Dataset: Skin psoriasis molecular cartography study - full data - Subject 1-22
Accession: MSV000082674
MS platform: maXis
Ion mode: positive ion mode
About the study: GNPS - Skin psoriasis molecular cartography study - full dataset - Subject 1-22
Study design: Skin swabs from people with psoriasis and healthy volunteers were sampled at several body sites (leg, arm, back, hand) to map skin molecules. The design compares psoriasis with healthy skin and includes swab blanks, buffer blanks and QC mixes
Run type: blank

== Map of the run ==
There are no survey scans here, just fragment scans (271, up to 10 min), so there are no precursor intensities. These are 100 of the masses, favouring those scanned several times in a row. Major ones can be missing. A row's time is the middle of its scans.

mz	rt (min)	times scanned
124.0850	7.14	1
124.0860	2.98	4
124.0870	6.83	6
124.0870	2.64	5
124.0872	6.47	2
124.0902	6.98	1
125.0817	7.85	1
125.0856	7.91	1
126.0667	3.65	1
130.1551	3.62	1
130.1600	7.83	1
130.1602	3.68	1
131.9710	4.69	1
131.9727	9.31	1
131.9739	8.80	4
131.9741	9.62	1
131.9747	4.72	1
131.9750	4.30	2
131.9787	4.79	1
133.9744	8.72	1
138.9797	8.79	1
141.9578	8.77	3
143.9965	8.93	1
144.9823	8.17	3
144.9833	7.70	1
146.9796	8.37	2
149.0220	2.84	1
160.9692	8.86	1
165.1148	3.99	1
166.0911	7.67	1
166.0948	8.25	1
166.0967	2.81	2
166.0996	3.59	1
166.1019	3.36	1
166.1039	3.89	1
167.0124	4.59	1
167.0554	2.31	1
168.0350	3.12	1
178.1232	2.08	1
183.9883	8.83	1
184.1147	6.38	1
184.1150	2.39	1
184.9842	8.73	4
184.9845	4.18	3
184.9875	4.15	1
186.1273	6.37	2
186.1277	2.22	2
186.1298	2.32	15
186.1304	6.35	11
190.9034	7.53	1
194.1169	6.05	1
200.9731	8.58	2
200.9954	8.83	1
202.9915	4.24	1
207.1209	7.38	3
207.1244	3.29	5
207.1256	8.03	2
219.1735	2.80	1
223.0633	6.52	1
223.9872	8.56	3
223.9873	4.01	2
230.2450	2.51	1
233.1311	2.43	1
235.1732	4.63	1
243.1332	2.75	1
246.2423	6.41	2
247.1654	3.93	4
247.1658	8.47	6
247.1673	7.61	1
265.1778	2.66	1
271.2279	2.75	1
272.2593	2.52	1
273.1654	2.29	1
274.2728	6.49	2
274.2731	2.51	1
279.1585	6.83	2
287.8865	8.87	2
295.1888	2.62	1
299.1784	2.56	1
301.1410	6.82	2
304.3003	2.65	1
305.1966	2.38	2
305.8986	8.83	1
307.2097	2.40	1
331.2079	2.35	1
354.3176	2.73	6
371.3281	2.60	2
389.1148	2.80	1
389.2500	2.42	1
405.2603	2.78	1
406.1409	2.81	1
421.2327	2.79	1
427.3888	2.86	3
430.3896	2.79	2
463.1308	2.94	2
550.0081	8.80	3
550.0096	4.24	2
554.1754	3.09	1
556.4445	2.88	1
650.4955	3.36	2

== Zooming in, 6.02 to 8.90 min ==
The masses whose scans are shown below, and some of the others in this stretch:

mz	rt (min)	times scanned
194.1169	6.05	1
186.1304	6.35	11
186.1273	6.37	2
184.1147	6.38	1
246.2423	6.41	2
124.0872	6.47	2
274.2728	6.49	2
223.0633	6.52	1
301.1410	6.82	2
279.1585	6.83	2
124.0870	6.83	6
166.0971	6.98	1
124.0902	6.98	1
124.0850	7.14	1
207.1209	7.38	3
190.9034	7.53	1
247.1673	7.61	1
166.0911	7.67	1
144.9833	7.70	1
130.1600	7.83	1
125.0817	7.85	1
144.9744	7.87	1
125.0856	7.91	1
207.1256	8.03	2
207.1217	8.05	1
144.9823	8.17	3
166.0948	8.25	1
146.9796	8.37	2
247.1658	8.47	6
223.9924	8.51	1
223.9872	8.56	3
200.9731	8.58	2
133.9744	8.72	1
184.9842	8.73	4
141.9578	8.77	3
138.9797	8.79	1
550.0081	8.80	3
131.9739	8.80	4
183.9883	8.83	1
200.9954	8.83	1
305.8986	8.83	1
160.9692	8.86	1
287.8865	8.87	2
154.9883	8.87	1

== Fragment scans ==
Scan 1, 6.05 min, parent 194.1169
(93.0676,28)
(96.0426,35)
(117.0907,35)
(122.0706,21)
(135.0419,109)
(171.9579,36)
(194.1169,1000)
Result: Tentative composition C11H16NO2+.

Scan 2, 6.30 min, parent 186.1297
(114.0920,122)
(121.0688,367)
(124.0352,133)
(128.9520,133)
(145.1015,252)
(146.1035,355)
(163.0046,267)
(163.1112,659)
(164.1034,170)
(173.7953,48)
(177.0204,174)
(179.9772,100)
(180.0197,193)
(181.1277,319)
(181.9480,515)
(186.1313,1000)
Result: By mass alone: 145.1015 C11H13+. Formula: undetermined. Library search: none.

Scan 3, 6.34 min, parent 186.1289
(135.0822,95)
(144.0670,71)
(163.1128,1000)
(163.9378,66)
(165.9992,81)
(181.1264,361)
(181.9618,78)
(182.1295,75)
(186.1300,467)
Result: Tentative composition C13H16N+. Some main peaks are unassigned, so the spectrum may be mixed.

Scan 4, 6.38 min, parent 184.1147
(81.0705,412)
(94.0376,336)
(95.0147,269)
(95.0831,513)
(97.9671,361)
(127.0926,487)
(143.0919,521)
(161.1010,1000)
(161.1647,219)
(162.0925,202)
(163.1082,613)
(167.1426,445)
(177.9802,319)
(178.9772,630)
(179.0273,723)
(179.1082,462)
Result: By mass alone: 81.0705 C6H9+. Formula: undetermined. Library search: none.

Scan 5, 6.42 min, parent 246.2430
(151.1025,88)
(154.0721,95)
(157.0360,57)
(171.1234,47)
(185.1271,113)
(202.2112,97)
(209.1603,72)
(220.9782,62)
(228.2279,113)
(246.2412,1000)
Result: Tentative composition C14H32NO2+.

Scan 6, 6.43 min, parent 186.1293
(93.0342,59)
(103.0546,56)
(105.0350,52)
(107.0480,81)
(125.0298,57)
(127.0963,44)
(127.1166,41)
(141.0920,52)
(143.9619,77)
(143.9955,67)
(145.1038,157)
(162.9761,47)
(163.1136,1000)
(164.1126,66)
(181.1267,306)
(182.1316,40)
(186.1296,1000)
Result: By mass alone: 103.0546 C8H7+. Formula: undetermined. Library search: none.

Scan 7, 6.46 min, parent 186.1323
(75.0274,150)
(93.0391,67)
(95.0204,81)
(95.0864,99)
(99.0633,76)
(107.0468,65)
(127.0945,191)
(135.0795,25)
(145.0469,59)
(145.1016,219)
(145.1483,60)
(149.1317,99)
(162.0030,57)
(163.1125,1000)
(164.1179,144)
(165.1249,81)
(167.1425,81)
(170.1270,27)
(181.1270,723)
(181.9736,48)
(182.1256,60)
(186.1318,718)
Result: By mass alone: 95.0864 C7H11+. Formula: undetermined. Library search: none.

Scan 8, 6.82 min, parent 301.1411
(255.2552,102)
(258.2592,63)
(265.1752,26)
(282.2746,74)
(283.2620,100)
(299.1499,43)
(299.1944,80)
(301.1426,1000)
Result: Composition C16H22NaO4+; not identified further. Another ion of the same compound would help confirm this.

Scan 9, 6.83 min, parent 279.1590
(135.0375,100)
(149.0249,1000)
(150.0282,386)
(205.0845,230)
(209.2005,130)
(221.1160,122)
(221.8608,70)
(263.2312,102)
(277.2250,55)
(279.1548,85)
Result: Composition C16H23O4+; not identified further. A better scan would help confirm this. Some main peaks are unassigned, so the spectrum may be mixed.

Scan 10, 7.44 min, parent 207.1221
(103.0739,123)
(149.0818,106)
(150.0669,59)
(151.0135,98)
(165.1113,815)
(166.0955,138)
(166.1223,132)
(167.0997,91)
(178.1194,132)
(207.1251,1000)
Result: Tentative composition C10H15N4O+. A better scan would help confirm this.

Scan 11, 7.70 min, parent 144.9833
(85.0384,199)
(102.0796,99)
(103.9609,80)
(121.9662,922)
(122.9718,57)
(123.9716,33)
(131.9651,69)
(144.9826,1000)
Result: Likely chromium adduct ion: CrC2H7NO3+.

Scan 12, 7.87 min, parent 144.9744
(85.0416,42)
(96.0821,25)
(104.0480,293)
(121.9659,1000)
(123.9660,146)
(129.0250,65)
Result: Likely inorganic or metal-containing ion.

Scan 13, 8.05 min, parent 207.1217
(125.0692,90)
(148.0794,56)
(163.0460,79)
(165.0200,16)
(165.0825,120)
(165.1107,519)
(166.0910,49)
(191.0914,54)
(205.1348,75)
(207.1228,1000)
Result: Tentative composition C8H16N4NaO+. Another ion of the same compound would help confirm this.
Fragment ions: 125.0692 = C4H10N2NaO+ loss of C4H6N2; 165.1107 = C6H14N4Na+ loss of C2H2O; 191.0914 = C7H12N4NaO+ loss of CH4; 207.1228 = C8H16N4NaO+ precursor

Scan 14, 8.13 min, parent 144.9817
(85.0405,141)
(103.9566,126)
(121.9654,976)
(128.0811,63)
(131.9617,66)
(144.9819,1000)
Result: Likely iron adduct ion: FeC3H7NO2+.

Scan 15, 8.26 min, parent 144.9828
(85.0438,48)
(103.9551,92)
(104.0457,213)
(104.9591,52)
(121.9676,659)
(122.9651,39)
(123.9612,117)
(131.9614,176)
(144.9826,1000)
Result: Likely inorganic or metal-containing ion.

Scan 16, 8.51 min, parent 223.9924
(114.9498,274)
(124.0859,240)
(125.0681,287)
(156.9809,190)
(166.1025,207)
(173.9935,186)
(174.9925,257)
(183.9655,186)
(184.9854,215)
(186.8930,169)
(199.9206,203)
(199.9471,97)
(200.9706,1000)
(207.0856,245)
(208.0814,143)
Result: Likely inorganic or metal-containing ion. A better scan would help confirm this.

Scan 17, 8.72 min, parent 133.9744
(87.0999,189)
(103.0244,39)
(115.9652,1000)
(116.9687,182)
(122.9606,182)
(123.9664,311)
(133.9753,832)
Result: Likely inorganic or metal-containing ion. A better scan would help confirm this.

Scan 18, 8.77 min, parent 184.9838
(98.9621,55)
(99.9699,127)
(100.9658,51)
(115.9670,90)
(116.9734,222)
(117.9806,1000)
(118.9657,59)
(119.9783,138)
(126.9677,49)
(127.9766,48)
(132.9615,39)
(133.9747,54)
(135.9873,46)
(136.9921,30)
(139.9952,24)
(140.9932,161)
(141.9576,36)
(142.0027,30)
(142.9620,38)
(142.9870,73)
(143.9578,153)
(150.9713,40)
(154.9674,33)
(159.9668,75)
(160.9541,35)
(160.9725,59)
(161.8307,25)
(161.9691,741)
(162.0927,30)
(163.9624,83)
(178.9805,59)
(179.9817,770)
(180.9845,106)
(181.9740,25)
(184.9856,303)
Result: Likely inorganic or metal-containing ion.

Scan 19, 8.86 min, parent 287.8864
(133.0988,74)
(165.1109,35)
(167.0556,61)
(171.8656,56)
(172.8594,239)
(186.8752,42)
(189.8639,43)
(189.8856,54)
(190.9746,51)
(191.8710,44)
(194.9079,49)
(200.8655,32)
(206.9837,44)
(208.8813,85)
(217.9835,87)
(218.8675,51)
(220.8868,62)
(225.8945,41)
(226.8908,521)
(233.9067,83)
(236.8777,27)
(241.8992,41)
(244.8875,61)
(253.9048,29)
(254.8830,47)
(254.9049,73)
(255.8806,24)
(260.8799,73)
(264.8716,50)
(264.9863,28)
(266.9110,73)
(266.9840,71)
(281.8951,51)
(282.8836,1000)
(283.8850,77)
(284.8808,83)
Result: Tentative composition C5H4BrN3NaOS2+. Some main peaks are unassigned, so the spectrum may be mixed.

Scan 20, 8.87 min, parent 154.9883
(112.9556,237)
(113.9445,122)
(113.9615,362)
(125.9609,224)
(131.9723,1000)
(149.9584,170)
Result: Likely inorganic or metal-containing ion.

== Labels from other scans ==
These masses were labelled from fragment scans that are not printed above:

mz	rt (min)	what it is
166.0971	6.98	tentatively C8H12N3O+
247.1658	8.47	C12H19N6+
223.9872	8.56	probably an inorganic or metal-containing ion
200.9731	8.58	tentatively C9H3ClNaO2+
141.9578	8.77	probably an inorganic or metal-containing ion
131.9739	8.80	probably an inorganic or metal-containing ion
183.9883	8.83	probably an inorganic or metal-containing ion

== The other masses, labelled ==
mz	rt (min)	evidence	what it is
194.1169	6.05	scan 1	tentatively C11H16NO2+
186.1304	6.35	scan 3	tentatively C13H16N+ (the spectrum may be mixed)
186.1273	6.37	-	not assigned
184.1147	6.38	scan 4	not assigned
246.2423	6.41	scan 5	tentatively C14H32NO2+
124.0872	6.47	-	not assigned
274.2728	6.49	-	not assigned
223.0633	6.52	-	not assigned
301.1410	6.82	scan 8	probably C16H22NaO4+
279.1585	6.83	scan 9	probably C16H23O4+ (the spectrum may be mixed)
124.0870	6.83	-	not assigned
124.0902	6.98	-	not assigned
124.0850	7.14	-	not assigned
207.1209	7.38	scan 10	tentatively C10H15N4O+
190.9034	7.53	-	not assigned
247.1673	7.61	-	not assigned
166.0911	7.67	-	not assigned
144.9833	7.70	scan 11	probably a chromium adduct ion
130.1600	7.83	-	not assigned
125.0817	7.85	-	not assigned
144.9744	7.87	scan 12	probably an inorganic or metal-containing ion
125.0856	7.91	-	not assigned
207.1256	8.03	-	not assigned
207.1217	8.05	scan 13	tentatively C8H16N4NaO+
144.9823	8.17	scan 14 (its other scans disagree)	probably an iron adduct ion
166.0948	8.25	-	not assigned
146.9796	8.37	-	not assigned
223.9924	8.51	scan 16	probably an inorganic or metal-containing ion
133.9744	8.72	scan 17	probably an inorganic or metal-containing ion
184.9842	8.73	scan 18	probably an inorganic or metal-containing ion
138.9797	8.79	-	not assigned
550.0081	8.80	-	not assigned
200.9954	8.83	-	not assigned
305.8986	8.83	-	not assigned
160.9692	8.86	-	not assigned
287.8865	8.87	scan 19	tentatively C5H4BrN3NaOS2+ (the spectrum may be mixed)
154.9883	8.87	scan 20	probably an inorganic or metal-containing ion